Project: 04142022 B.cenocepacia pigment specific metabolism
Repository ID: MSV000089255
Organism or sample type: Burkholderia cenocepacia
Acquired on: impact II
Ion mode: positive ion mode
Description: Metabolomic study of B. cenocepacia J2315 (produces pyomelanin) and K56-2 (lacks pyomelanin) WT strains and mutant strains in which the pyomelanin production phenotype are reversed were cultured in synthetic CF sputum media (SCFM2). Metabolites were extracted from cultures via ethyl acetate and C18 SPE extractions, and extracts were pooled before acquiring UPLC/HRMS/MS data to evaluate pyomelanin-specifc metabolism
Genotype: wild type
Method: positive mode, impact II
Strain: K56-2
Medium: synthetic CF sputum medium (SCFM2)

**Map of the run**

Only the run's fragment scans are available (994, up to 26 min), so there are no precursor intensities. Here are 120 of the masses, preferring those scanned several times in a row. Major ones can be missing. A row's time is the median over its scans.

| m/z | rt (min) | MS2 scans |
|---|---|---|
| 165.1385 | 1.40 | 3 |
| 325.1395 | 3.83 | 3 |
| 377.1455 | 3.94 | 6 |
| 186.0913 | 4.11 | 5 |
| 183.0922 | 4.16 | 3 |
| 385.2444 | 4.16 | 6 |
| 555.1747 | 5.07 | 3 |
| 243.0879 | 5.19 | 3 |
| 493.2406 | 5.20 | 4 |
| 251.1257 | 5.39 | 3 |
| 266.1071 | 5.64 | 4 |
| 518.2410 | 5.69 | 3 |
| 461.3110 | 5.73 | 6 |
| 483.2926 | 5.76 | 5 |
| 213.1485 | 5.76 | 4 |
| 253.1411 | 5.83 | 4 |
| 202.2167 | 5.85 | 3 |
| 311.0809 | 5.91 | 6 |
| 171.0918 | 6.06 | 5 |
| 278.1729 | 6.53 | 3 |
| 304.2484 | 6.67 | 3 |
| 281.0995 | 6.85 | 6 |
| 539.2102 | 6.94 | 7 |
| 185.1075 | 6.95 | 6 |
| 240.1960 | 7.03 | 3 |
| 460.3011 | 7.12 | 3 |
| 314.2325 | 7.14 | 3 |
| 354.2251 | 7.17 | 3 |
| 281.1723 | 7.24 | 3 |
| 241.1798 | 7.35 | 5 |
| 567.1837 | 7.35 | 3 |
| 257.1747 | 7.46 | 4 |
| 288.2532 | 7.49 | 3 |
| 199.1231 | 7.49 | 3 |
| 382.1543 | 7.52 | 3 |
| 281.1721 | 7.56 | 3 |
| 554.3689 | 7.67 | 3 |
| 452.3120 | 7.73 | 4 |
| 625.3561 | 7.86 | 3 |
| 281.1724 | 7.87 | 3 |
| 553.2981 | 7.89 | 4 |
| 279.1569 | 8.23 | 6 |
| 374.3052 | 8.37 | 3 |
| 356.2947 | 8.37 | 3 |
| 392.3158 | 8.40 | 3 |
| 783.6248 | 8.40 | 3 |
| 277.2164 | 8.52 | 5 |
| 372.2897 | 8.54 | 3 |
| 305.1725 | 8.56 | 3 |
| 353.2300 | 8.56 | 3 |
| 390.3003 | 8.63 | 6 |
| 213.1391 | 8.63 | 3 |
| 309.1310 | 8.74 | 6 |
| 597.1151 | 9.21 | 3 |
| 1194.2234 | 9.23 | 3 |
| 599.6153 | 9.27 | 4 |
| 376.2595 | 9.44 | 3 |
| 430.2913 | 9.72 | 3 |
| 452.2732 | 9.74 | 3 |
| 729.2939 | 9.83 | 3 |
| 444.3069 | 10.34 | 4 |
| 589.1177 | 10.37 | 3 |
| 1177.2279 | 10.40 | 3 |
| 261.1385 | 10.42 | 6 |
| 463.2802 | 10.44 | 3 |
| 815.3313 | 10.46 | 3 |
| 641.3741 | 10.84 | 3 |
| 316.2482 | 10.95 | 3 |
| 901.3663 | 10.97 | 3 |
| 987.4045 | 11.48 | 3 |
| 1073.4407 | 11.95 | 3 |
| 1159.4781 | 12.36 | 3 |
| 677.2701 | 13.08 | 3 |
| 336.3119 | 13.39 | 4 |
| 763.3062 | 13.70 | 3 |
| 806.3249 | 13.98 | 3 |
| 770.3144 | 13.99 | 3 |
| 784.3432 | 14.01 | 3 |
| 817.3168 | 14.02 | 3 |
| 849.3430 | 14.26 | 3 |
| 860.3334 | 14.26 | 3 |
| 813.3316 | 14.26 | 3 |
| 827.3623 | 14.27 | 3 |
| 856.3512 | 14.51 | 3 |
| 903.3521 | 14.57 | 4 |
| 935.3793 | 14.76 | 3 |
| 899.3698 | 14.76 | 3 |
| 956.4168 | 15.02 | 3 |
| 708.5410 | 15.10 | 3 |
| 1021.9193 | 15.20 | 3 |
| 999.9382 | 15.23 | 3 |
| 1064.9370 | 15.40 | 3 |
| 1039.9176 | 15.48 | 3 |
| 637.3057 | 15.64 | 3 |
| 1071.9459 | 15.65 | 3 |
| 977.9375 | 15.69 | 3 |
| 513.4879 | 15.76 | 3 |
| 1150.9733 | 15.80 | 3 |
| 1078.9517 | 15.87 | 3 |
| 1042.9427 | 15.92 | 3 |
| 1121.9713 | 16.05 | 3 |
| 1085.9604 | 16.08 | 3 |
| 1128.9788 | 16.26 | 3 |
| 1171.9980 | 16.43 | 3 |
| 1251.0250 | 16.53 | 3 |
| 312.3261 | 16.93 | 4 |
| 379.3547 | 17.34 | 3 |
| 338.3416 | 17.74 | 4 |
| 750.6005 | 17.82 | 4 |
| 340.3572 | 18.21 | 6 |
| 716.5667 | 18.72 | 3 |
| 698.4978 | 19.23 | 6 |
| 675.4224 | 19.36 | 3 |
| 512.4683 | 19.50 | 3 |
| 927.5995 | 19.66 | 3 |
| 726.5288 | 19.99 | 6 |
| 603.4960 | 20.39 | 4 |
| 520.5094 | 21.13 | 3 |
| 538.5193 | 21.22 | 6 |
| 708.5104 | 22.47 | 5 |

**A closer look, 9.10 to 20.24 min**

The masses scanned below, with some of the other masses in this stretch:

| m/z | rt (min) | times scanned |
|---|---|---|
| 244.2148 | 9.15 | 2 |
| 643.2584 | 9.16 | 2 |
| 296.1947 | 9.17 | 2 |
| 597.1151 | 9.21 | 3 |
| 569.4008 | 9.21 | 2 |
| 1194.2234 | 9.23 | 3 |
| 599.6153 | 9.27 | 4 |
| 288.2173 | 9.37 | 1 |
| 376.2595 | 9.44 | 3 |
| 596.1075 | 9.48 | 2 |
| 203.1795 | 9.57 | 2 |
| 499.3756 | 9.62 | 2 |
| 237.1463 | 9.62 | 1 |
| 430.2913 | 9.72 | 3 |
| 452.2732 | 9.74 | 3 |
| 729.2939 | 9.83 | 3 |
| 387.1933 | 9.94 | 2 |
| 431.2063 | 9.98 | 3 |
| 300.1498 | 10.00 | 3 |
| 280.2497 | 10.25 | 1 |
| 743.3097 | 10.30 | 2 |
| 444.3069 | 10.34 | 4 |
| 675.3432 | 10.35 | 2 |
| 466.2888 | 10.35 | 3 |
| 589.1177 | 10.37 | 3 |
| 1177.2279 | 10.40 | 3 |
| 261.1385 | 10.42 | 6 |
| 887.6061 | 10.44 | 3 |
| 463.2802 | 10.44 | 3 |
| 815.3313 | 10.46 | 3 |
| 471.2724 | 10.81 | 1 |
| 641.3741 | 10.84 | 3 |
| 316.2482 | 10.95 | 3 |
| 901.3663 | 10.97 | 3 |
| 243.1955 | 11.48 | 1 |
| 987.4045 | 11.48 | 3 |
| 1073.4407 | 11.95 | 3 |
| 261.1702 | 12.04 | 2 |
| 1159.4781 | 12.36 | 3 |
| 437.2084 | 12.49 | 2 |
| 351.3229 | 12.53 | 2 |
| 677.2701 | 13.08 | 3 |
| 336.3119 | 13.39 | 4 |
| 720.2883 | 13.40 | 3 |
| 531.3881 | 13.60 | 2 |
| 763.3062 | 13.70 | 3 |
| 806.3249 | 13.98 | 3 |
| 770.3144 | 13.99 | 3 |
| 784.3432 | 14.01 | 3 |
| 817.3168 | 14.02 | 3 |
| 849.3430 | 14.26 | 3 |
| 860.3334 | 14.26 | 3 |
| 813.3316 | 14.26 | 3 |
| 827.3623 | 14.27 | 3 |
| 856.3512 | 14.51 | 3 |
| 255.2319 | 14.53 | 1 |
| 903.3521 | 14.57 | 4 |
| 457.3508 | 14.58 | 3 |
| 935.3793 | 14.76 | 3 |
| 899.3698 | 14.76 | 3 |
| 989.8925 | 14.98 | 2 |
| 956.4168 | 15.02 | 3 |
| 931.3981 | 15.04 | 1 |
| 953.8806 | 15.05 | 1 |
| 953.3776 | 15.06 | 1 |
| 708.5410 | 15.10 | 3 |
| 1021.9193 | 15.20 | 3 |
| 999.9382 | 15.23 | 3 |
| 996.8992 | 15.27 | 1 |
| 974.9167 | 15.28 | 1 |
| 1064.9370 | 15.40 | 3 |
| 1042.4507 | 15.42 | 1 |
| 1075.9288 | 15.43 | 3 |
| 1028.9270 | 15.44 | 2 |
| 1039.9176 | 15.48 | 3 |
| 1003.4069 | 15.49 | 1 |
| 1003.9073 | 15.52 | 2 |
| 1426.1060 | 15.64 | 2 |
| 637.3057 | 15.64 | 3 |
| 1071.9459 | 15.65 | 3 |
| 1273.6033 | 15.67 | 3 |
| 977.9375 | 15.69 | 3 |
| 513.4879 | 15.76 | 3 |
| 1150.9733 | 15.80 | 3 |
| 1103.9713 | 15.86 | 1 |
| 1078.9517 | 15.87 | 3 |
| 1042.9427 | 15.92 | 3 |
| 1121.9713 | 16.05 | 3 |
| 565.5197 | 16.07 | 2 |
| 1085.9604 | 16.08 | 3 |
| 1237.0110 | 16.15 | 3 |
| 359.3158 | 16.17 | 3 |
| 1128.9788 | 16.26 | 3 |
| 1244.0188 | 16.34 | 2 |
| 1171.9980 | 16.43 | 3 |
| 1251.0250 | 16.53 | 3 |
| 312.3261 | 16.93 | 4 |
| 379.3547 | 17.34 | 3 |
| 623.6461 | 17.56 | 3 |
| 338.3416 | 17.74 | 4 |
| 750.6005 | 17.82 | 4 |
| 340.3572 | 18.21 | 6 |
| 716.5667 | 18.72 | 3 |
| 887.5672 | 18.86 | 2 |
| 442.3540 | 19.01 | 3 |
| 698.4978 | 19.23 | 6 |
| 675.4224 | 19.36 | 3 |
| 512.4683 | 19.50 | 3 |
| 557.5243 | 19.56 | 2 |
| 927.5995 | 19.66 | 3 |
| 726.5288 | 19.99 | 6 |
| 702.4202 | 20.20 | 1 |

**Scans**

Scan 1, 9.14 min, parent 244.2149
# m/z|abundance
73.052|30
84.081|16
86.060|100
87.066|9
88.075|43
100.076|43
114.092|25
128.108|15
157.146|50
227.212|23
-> Unassigned.

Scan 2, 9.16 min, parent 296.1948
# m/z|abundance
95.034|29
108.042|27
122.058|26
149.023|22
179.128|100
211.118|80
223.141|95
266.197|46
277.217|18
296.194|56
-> [M+Na]+ of C13H27N3O3, probably Fragin, CCCCCCCC(=O)NCC(C(C)C)[N+]([O-])=NO. This ion alone may not settle the call. (p = 0.75).
Annotated peaks: 108.042 = C4H7NNaO+ | 122.058 = C5H9NNaO+ | 223.141 = C10H20N2NaO2+ (loss of C3H7NO) | 296.194 = precursor

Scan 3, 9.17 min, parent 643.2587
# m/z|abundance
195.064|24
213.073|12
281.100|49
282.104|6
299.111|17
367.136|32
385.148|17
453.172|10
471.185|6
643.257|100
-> [M+Na]+ of C28H44O15, probably CC(O)CC(=O)OC(C)CC(=O)OC(C)CC(=O)OC(C)CC(=O)OC(C)CC(=O)OC(C)CC(=O)OC(C)CC(=O)O. (p = 0.80). Likely class: Carboxylic acids and derivatives.
Annotated peaks: 195.064 = C8H12NaO4+ | 213.073 = C8H14NaO5+ | 281.100 = C12H18NaO6+ | 367.136 = C16H24NaO8+ | 385.148 = C16H26NaO9+ | 453.172 = C20H30NaO10+ | 643.257 = precursor
Possible structures for C28H44O15 [M+Na]+ (probability): CC(O)CC(=O)OC(C)CC(=O)OC(C)CC(=O)OC(C)CC(=O)OC(C)CC(=O)OC(C)CC(=O)OC(C)CC(=O)O (0.80) | other (0.20)

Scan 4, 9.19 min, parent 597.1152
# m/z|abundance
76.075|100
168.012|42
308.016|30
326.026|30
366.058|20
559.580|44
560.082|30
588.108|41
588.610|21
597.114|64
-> Small ions: 76.075 C3H10NO+.

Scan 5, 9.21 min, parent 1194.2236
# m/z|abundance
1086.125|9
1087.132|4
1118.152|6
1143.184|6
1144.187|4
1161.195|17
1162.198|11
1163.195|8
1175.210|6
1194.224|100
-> Precursor loses CH4O to 1162.198.

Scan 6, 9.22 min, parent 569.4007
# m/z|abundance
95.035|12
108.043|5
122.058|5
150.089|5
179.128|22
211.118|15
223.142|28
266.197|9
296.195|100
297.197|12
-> Appears at about the same time as scan 2, and the two masses fit one molecule, C13H27N3O3, as [M+Na]+ there and [2M+Na]+ here. So this ion is probably C26H54N6NaO6+.
Annotated peaks: 122.058 = C5H9NNaO+ | 150.089 = C7H13NNaO+ | 179.128 = C8H19O4+ | 211.118 = C8H19O6+ | 223.142 = C10H20N2NaO2+ | 296.195 = C13H27N3NaO3+

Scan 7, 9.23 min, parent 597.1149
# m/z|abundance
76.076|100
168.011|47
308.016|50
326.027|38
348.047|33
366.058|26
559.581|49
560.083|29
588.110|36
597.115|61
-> Small ions: 76.076 C3H10NO+.

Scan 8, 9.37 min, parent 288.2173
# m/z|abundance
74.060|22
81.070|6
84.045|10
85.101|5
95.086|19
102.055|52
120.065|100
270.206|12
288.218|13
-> Composition C15H30NO4+; not identified further. (p = 1.00). Likely class: Carboxylic acids and derivatives.
Annotated peaks: 74.060 = C3H8NO+ | 81.070 = C6H9+ | 84.045 = C4H6NO+ | 85.101 = C6H13+ | 95.086 = C7H11+ | 102.055 = C4H8NO2+ | 120.065 = C4H10NO3+ | 270.206 = C15H28NO3+ (loss of H2O) | 288.218 = precursor

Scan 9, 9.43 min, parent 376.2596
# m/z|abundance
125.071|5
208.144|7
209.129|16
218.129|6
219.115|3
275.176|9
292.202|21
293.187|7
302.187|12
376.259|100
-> [M+H]+ of C21H33N3O3, probably CC(C)(C)C(=O)Nc1cc(NC(=O)C(C)(C)C)cc(NC(=O)C(C)(C)C)c1. (p = 0.71). Likely class: Benzene and substituted derivatives.
Annotated peaks: 125.071 = C6H9N2O+ | 208.144 = C11H18N3O+ | 209.129 = C11H17N2O2+ | 218.129 = C12H16N3O+ | 275.176 = C16H23N2O2+ (piece *c1cc(NC(=O)C(C)(C)C)cc(NC(=O)C(C)(C)C)c1) | 292.202 = C16H26N3O2+ (piece *Nc1cc(NC(=O)C(C)(C)C)cc(NC(=O)C(C)(C)C)c1) | 376.259 = precursor
Possible structures for C21H33N3O3 [M+H]+ (probability): CC(C)(C)C(=O)Nc1cc(NC(=O)C(C)(C)C)cc(NC(=O)C(C)(C)C)c1 (0.71) | other (0.29)

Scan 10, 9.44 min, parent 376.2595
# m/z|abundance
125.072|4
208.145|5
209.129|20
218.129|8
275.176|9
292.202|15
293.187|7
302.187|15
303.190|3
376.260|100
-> [M+H]+ of C21H33N3O3, probably CC(C)(C)C(=O)Nc1cc(NC(=O)C(C)(C)C)cc(NC(=O)C(C)(C)C)c1. (p = 0.71). Likely class: Benzene and substituted derivatives.
Annotated peaks: 125.072 = C6H9N2O+ | 208.145 = C11H18N3O+ | 209.129 = C11H17N2O2+ | 218.129 = C12H16N3O+ | 275.176 = C16H23N2O2+ (piece *c1cc(NC(=O)C(C)(C)C)cc(NC(=O)C(C)(C)C)c1) | 292.202 = C16H26N3O2+ (piece *Nc1cc(NC(=O)C(C)(C)C)cc(NC(=O)C(C)(C)C)c1) | 302.187 = C17H24N3O2+ (loss of C4H10O) | 376.260 = precursor
Possible structures for C21H33N3O3 [M+H]+ (probability): CC(C)(C)C(=O)Nc1cc(NC(=O)C(C)(C)C)cc(NC(=O)C(C)(C)C)c1 (0.71) | other (0.29)

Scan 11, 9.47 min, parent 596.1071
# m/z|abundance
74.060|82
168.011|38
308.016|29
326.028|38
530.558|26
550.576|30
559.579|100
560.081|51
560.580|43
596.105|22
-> Small ions: 74.060 C3H8NO+.

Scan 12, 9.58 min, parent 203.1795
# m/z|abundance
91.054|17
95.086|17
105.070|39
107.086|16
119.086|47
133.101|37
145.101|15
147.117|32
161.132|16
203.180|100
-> Composition C15H23+; not identified further. (p = 1.00).
Annotated peaks: 91.054 = C7H7+ | 95.086 = C7H11+ | 105.070 = C8H9+ (loss of C7H14) | 107.086 = C8H11+ (loss of C7H12) | 119.086 = C9H11+ (loss of C6H12) | 133.101 = C10H13+ (loss of C5H10) | 145.101 = C11H13+ (loss of C4H10) | 147.117 = C11H15+ (loss of C4H8) | 161.132 = C12H17+ (loss of C3H6) | 203.180 = precursor

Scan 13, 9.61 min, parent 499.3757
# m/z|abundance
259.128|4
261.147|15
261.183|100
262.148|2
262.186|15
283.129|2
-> Composition C30H52NaO4+; not identified further. (p = 0.95).
Annotated peaks: 261.147 = C14H22NaO3+ | 261.183 = C15H26NaO2+

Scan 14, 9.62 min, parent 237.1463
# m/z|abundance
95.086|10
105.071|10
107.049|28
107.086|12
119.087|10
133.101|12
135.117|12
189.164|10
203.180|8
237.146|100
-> Small ions: 95.086 C7H11+.

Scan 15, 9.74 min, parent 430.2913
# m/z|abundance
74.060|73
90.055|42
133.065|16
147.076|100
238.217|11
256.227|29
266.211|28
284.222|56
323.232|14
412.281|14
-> Likely formula C21H39N3O6 ([M+H]+, ion C21H40N3O6+). (p = 0.98). Likely class: Carboxylic acids and derivatives.
Annotated peaks: 74.060 = C3H8NO+ | 90.055 = C3H8NO2+ | 133.065 = C9H9O+ | 147.076 = C5H11N2O3+ | 238.217 = C15H28NO+ | 256.227 = C15H30NO2+ | 266.211 = C16H28NO2+ | 284.222 = C16H30NO3+ | 323.232 = C18H31N2O3+ | 412.281 = C21H38N3O5+ (loss of H2O)
Possible structures for C21H39N3O6 [M+H]+ (probability): CCCCCCCCCCCC(=O)NC(C(=O)NCC(=O)NC(C)C(=O)O)C(C)O (in silico) (0.16) | other (0.84)

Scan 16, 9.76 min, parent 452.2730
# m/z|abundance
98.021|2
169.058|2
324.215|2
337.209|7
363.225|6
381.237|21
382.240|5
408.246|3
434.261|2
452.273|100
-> Appears at about the same time as scan 15, and the two masses fit one molecule, C21H39N3O6, as [M+H]+ there and [M+Na]+ here. That would make the ion C21H39N3NaO6+.
Annotated peaks: 98.021 = C2H5NNaO2+ | 169.058 = C5H10N2NaO3+ | 324.215 = C16H31NNaO4+ | 337.209 = C16H30N2NaO4+ | 363.225 = C18H32N2NaO4+ (loss of C3H7NO2) | 381.237 = C18H34N2NaO5+ (loss of C3H5NO) | 408.246 = C19H35N3NaO5+ (loss of C2H4O) | 452.273 = precursor

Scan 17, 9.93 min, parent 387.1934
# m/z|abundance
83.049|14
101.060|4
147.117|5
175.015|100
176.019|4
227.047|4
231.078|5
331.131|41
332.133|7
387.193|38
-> Formula candidates: C19H32O6P+ 0.55. Under C19H32O6P+: fragment formulas: 331.131 C15H24O6P+, 231.078 C10H16O4P+, 227.047 C10H12O4P+, 175.015 C6H8O4P+, 147.117 C11H15+, 101.060 C5H9O2+, 83.049 C5H7O+. Precursor loses C4H8 to 331.131.

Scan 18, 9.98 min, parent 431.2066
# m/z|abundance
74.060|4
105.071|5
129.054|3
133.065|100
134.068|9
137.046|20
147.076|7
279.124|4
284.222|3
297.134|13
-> Small ions: 147.076 C5H11N2O3+, 137.046 C5H5N4O+.

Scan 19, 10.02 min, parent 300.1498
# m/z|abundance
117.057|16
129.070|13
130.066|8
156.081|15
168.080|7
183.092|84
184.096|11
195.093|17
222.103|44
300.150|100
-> Likely formula C20H17N3 ([M+H]+, ion C20H18N3+). (p = 0.99).
Annotated peaks: 117.057 = C8H7N+• | 129.070 = C10H9+ | 156.081 = C11H10N+ | 168.080 = C12H10N+ | 183.092 = C12H11N2+ | 222.103 = C14H12N3+ (loss of C6H6) | 300.150 = precursor
Possible structures for C20H17N3 [M+H]+ (probability): c1ccc(Cc2cnc(Cc3c[nH]c4ccccc34)cn2)cc1 (in silico) (0.22) | other (0.78)

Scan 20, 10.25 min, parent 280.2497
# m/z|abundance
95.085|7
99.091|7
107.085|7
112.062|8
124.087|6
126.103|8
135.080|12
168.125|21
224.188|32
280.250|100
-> Likely formula C15H29N5 ([M+H]+, ion C15H30N5+). (p = 0.97). Likely class: Organonitrogen compounds.
Annotated peaks: 95.085 = C7H11+ | 99.091 = C5H11N2+ | 107.085 = C8H11+ | 124.087 = C6H10N3+ | 126.103 = C6H12N3+ | 135.080 = C7H9N3+• | 168.125 = C7H14N5+ | 224.188 = C11H22N5+ (loss of C4H8) | 280.250 = precursor

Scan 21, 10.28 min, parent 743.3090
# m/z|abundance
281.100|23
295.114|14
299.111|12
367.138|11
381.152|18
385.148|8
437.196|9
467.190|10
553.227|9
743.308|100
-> Likely formula C33H52O17 ([M+Na]+, ion C33H52NaO17+). (p = 0.98).
Annotated peaks: 281.100 = C12H18NaO6+ | 295.114 = C13H20NaO6+ | 381.152 = C17H26NaO8+ | 467.190 = C21H32NaO10+ | 743.308 = precursor
Possible structures for C33H52O17 [M+Na]+ (probability): COC(=O)CC(C)OC(=O)CC(C)OC(=O)CC(C)OC(=O)CC(C)OC(=O)CC(C)OC(=O)CC(C)OC(=O)CC(C)OC(=O)CC(C)O (in silico) (0.16) | other (0.84)

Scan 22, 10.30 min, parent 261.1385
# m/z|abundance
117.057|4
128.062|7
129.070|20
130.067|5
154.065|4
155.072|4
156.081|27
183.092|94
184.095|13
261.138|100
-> [M+H]+ of C18H16N2; a weak lead is 2,5-dibenzylpyrazine, c1ccc(Cc2cnc(Cc3ccccc3)cn2)cc1 or something close to it. (p = 0.58).
Annotated peaks: 129.070 = C10H9+ | 156.081 = C11H10N+ | 183.092 = C12H11N2+ (loss of C6H6) | 261.138 = precursor
Possible structures for C18H16N2 [M+H]+ (probability): 2,5-dibenzylpyrazine, c1ccc(Cc2cnc(Cc3ccccc3)cn2)cc1 (0.37) | 4,6-dibenzylpyrimidine, c1ccc(Cc2cc(Cc3ccccc3)ncn2)cc1 (0.04) | other (0.59)

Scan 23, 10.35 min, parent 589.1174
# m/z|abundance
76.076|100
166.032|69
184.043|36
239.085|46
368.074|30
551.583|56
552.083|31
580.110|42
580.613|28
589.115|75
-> Small ions: 76.076 C3H10NO+.

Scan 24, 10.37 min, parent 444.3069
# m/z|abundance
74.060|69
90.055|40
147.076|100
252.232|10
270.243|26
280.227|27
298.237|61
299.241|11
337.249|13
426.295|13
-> Composition C22H42N3O6+; not identified further. (p = 0.99). Likely class: Carboxylic acids and derivatives.
Annotated peaks: 74.060 = C3H8NO+ | 90.055 = C3H8NO2+ | 147.076 = C5H11N2O3+ | 252.232 = C16H30NO+ | 270.243 = C16H32NO2+ | 280.227 = C17H30NO2+ | 298.237 = C17H32NO3+ | 337.249 = C19H33N2O3+ | 426.295 = C22H40N3O5+ (loss of H2O)

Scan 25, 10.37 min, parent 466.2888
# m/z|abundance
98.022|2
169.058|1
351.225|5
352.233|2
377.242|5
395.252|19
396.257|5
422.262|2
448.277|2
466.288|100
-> Likely formula C22H41N3O6 ([M+Na]+, ion C22H41N3NaO6+). (p = 0.95).
Annotated peaks: 98.022 = C2H5NNaO2+ | 169.058 = C5H10N2NaO3+ | 351.225 = C17H32N2NaO4+ | 377.242 = C19H34N2NaO4+ (loss of C3H7NO2) | 395.252 = C19H36N2NaO5+ (loss of C3H5NO) | 422.262 = C20H37N3NaO5+ (loss of C2H4O) | 466.288 = precursor

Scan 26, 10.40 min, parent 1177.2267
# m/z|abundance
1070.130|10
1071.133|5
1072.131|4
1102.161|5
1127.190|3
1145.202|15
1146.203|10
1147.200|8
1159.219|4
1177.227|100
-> Precursor loses H2O to 1159.219, CH4O to 1145.202.

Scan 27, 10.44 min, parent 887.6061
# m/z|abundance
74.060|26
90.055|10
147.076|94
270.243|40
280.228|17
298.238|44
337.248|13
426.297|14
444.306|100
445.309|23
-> Likely formula C22H41N3O6 ([2M+H]+, ion C44H83N6O12+). This ion alone may not settle the call. (p = 0.72).
Annotated peaks: 74.060 = C3H8NO+ | 90.055 = C3H8NO2+ | 147.076 = C5H11N2O3+ | 270.243 = C16H32NO2+ | 280.228 = C17H30NO2+ | 298.238 = C17H32NO3+ | 337.248 = C19H33N2O3+ | 426.297 = C22H40N3O5+ | 444.306 = C22H42N3O6+

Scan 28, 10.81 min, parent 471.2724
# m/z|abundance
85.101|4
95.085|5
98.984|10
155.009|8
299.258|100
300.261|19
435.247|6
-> Lipid LPG 15:0 (C21H43O9P, [M+H]+); chains and positions are not fixed. (p = 0.96).
Annotated peaks: 85.101 = C6H13+ | 95.085 = C7H11+ | 98.984 = H4O4P+ | 299.258 = C18H35O3+

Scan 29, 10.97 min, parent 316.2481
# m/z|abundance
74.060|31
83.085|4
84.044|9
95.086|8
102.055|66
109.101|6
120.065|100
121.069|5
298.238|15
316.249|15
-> Composition C17H34NO4+; not identified further. (p = 1.00). Likely class: Carboxylic acids and derivatives.
Annotated peaks: 74.060 = C3H8NO+ | 83.085 = C6H11+ | 84.044 = C4H6NO+ | 95.086 = C7H11+ | 102.055 = C4H8NO2+ | 109.101 = C8H13+ | 120.065 = C4H10NO3+ | 298.238 = C17H32NO3+ (loss of H2O) | 316.249 = precursor

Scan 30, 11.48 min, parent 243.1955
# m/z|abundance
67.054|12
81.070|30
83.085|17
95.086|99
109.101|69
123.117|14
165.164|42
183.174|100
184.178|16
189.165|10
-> Composition C14H27O3+; not identified further. (p = 1.00).
Annotated peaks: 67.054 = C5H7+ | 81.070 = C6H9+ | 83.085 = C6H11+ | 95.086 = C7H11+ | 109.101 = C8H13+ | 123.117 = C9H15+ | 165.164 = C12H21+ (loss of C2H6O3) | 183.174 = C12H23O+ (loss of C2H4O2) | 189.165 = C14H21+ (loss of 3 H2O)
Possible structures for C14H26O3 [M+H]+ (probability): [(Z)-12-hydroxydodec-9-enyl] acetate, CC(=O)OCCCCCCCCC=CCCO (0.15) | other (0.85)

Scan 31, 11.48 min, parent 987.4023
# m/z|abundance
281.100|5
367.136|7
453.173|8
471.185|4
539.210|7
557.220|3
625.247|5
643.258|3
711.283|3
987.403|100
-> Likely formula C44H68O23 ([M+Na]+, ion C44H68NaO23+). (p = 0.97). Likely class: Carboxylic acids and derivatives.
Annotated peaks: 281.100 = C12H18NaO6+ | 367.136 = C16H24NaO8+ | 453.173 = C20H30NaO10+ | 557.220 = C24H38NaO13+ | 625.247 = C28H42NaO14+ | 711.283 = C32H48NaO16+ | 987.403 = precursor
Possible structures for C44H68O23 [M+Na]+ (probability): CC(O)CC(=O)OC(C)CC(=O)OC(C)CC(=O)OC(C)CC(=O)OC(C)CC(=O)OC(C)CC(=O)OC(C)CC(=O)OC(C)CC(=O)OC(C)CC(=O)OC(C)CC(=O)OC(C)CC(=O)O (in silico) (0.20) | other (0.80)

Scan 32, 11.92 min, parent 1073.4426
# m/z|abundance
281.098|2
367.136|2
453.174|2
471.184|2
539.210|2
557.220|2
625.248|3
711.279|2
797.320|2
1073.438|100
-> Likely formula C48H74O25 ([M+Na]+, ion C48H74NaO25+). (p = 0.90).
Annotated peaks: 367.136 = C16H24NaO8+ | 471.184 = C20H32NaO11+ | 797.320 = C36H54NaO18+ | 1073.438 = precursor
Possible structures for C48H74O25 [M+Na]+ (probability): CC(O)CC(=O)OC(C)CC(=O)OC(C)CC(=O)OC(C)CC(=O)OC(C)CC(=O)OC(C)CC(=O)OC(C)CC(=O)OC(C)CC(=O)OC(C)CC(=O)OC(C)CC(=O)OC(C)CC(=O)OC(C)CC(=O)O (in silico) (0.21) | other (0.79)

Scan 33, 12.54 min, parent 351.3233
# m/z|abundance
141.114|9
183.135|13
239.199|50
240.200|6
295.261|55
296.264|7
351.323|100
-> Likely formula C19H38N6 ([M+H]+, ion C19H39N6+). (p = 0.96).
Annotated peaks: 141.114 = C6H13N4+ | 183.135 = C7H15N6+ | 239.199 = C11H23N6+ | 295.261 = C15H31N6+ (loss of C4H8) | 351.323 = precursor
Possible structures for C19H38N6 [M+H]+ (probability): CC(C)(C)Nc1nc(NC(C)(C)C)nc(N(C(C)(C)C)C(C)(C)C)n1 (in silico) (0.10) | 2-N,2-N,4-N,6-N-tetrabutyl-1,3,5-triazine-2,4,6-triamine, CCCCNc1nc(NCCCC)nc(N(CCCC)CCCC)n1 (0.08) | CCCCN(CCCC)c1nc(NC(C)(C)C)nc(NC(C)(C)C)n1 (in silico) (0.06) | 4-N,6-N-dibutyl-2-N-octyl-1,3,5-triazine-2,4,6-triamine, CCCCCCCCNc1nc(NCCCC)nc(NCCCC)n1 (0.06) | 2-N,2-N,4-N,4-N-tetrabutyl-1,3,5-triazine-2,4,6-triamine, CCCCN(CCCC)c1nc(N)nc(N(CCCC)CCCC)n1 (0.05) | other (0.65)

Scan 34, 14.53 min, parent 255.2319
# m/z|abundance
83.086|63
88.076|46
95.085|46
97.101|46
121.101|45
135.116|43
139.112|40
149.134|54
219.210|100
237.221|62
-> Composition C16H31O2+; not identified further. (p = 1.00).
Annotated peaks: 83.086 = C6H11+ | 95.085 = C7H11+ | 97.101 = C7H13+ | 121.101 = C9H13+ | 135.116 = C10H15+ | 139.112 = C9H15O+ | 219.210 = C16H27+ (loss of 2 H2O) | 237.221 = C16H29O+ (loss of H2O)

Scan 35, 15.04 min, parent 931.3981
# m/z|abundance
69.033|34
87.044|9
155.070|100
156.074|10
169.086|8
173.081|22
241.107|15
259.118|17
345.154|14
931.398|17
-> Small ions: 173.081 C8H13O4+, 169.086 C9H13O3+, 155.070 C8H11O3+, 87.044 C4H7O2+, 69.033 C4H5O+.

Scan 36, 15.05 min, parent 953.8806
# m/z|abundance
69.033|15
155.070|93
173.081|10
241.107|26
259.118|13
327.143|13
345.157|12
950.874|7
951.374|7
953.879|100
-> Small ions: 173.081 C8H13O4+, 155.070 C8H11O3+, 69.033 C4H5O+.

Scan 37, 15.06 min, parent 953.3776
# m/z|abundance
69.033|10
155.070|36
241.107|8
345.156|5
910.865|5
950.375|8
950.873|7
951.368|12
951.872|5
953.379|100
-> Small ions: 155.070 C8H11O3+, 69.033 C4H5O+.

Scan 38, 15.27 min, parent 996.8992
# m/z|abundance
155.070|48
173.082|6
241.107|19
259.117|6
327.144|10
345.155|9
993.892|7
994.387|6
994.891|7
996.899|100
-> Small ions: 173.082 C9H9N4+, 155.070 C8H11O3+.

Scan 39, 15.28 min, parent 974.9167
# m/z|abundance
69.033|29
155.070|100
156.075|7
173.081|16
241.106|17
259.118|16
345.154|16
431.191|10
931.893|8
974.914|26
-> Small ions: 173.081 C8H13O4+, 155.070 C8H11O3+, 69.033 C4H5O+.

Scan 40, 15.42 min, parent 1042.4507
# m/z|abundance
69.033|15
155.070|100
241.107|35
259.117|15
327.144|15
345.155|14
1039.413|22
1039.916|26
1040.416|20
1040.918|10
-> Small ions: 155.070 C8H11O3+, 69.033 C4H5O+.

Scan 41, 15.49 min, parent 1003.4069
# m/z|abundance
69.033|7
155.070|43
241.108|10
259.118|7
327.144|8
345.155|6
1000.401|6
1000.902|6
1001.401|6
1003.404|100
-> Small ions: 155.070 C8H11O3+, 69.033 C4H5O+.

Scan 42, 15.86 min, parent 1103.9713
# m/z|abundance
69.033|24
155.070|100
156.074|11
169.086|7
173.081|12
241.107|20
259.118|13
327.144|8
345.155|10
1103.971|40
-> Small ions: 173.081 C8H13O4+, 155.070 C8H11O3+, 69.033 C4H5O+.

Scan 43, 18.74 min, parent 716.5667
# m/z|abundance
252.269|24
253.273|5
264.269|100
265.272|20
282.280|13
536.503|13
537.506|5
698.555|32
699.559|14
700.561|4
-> Tentative: HexCer 34:1;O3 (C40H77NO9, [M+H]+). Compound class: hexosylceramide.
Annotated peaks: 252.269 = C17H34N+ | 264.269 = C18H34N+ | 282.280 = C18H36NO+ | 536.503 = C34H66NO3+

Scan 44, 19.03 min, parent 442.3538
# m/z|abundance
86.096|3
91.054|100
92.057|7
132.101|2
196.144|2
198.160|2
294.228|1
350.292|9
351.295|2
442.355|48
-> Formula candidates: C25H48NO5+ 0.18. Small ions: 91.054 C7H7+. Possible markers: 91.054 (benzyl or tropylium).

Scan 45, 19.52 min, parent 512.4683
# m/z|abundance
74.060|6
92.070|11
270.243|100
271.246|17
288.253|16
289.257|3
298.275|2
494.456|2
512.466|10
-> Best ion formula, uncertain: C31H62NO4+. (p = 0.87).
Annotated peaks: 74.060 = C3H8NO+ | 92.070 = C3H10NO2+ | 270.243 = C16H32NO2+ | 288.253 = C16H34NO3+ | 512.466 = precursor

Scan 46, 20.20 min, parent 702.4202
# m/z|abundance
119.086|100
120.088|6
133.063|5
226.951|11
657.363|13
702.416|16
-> Precursor loses C2H7N to 657.363. Small ions: 119.086 C9H11+.

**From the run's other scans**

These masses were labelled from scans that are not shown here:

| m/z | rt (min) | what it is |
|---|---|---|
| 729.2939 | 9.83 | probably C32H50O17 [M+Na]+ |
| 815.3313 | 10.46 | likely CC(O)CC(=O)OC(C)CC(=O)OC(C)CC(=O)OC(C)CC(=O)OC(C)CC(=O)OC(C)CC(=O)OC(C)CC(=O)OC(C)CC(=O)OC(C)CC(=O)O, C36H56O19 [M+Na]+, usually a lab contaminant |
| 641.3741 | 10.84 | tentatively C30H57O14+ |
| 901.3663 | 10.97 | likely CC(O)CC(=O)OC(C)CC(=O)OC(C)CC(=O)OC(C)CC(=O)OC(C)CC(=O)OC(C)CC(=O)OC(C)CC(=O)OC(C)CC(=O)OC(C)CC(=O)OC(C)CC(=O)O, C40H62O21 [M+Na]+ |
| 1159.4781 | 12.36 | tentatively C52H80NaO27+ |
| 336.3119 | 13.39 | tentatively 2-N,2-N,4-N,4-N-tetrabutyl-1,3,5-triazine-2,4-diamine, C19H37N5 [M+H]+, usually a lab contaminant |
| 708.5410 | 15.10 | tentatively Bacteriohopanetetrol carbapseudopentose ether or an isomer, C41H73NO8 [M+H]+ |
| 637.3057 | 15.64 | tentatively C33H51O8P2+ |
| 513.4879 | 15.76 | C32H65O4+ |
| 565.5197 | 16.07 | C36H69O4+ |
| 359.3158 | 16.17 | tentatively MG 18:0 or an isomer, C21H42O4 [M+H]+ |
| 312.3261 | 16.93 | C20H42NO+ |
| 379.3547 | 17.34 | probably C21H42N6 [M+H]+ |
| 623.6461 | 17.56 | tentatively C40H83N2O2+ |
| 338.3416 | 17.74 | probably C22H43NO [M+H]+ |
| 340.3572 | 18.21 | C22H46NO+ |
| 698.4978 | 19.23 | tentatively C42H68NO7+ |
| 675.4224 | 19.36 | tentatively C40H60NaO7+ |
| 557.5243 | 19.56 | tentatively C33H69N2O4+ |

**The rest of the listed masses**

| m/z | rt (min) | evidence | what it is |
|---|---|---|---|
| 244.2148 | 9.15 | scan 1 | unknown |
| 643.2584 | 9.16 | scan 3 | likely CC(O)CC(=O)OC(C)CC(=O)OC(C)CC(=O)OC(C)CC(=O)OC(C)CC(=O)OC(C)CC(=O)OC(C)CC(=O)O, C28H44O15 [M+Na]+, usually a lab contaminant |
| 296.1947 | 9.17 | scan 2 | likely Fragin, C13H27N3O3 [M+Na]+ |
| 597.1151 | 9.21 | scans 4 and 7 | unknown |
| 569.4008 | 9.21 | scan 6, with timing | probably [2M+Na]+ of the molecule that gives 296.1947 (likely Fragin) |
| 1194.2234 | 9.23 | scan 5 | unknown |
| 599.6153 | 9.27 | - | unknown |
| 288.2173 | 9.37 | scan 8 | C15H30NO4+ |
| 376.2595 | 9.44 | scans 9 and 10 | likely CC(C)(C)C(=O)Nc1cc(NC(=O)C(C)(C)C)cc(NC(=O)C(C)(C)C)c1, C21H33N3O3 [M+H]+, usually a lab contaminant |
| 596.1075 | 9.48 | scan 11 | unknown |
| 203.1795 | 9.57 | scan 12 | C15H23+ |
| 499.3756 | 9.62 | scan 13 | C30H52NaO4+ |
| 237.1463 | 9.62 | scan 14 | unknown |
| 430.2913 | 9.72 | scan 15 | probably C21H39N3O6 [M+H]+ |
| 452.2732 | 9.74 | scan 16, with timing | probably [M+Na]+ of the molecule that gives 430.2913 (C21H39N3O6) |
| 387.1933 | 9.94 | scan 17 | unknown |
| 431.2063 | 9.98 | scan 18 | unknown |
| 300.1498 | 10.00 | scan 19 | probably C20H17N3 [M+H]+ |
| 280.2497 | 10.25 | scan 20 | probably C15H29N5 [M+H]+ |
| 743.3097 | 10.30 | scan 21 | probably C33H52O17 [M+Na]+ |
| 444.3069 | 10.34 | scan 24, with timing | probably [M+H]+ of the molecule that gives 466.2888 (C22H41N3O6) |
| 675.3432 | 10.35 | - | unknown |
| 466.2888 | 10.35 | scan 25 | probably C22H41N3O6 [M+Na]+ |
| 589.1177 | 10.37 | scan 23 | unknown |
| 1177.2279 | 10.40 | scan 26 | unknown |
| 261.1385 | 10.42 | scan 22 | tentatively 2,5-dibenzylpyrazine or an isomer, C18H16N2 [M+H]+ |
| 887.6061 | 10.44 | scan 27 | probably C22H41N3O6 [2M+H]+ |
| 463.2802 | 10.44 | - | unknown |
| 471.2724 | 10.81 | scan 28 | LPG 15:0, C21H43O9P [M+H]+ |
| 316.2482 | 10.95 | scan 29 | C17H34NO4+ |
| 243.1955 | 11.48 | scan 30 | C14H27O3+ |
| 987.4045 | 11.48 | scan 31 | probably C44H68O23 [M+Na]+ |
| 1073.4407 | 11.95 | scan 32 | probably C48H74O25 [M+Na]+ |
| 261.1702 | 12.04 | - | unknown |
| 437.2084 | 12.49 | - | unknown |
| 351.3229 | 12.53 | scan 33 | probably C19H38N6 [M+H]+ |
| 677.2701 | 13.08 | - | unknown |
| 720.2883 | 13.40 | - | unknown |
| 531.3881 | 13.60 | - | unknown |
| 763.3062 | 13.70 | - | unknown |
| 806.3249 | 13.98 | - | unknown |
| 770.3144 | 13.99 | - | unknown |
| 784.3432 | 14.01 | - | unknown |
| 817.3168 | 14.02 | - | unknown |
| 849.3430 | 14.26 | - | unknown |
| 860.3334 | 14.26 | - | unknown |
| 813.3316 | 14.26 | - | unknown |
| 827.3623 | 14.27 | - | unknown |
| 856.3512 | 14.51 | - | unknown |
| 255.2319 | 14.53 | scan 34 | C16H31O2+ |
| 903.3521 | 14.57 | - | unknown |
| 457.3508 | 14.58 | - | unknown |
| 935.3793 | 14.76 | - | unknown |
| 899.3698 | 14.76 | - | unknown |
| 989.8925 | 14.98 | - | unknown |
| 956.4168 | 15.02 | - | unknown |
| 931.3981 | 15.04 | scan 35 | unknown |
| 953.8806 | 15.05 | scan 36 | unknown |
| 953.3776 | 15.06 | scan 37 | unknown |
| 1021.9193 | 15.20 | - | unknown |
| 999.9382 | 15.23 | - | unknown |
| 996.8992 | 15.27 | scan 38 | unknown |
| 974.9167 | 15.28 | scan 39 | unknown |
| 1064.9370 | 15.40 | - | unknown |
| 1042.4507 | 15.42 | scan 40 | unknown |
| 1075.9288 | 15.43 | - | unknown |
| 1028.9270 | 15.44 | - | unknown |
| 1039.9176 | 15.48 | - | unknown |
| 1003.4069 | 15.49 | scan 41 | unknown |
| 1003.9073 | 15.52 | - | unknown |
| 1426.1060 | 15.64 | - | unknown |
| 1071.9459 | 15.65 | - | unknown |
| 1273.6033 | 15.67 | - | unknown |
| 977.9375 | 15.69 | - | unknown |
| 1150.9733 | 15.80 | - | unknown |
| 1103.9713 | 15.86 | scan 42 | unknown |
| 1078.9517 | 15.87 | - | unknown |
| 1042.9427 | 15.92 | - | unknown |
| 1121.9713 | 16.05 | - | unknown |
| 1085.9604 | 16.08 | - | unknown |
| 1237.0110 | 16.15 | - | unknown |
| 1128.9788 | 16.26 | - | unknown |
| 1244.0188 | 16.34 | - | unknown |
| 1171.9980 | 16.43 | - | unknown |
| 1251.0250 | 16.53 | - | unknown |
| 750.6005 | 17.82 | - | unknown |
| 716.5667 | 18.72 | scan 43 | tentatively HexCer 34:1;O3 or an isomer, C40H77NO9 [M+H]+ |
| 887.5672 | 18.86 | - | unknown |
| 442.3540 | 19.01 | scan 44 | unknown |
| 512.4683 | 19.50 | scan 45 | tentatively C31H62NO4+ |
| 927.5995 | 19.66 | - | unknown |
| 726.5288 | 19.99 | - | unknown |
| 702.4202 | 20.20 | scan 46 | unknown |

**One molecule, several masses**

- At 9.17 min, 2 masses probably come from one molecule, likely Fragin (C13H27N3O3): 296.1947 [M+Na]+ and 569.4008 [2M+Na]+.
- At 9.72 min, 2 masses probably come from one molecule, C21H39N3O6: 430.2913 [M+H]+ and 452.2732 [M+Na]+.
- At 10.35 min, 2 masses probably come from one molecule, C22H41N3O6: 466.2888 [M+Na]+ and 444.3069 [M+H]+.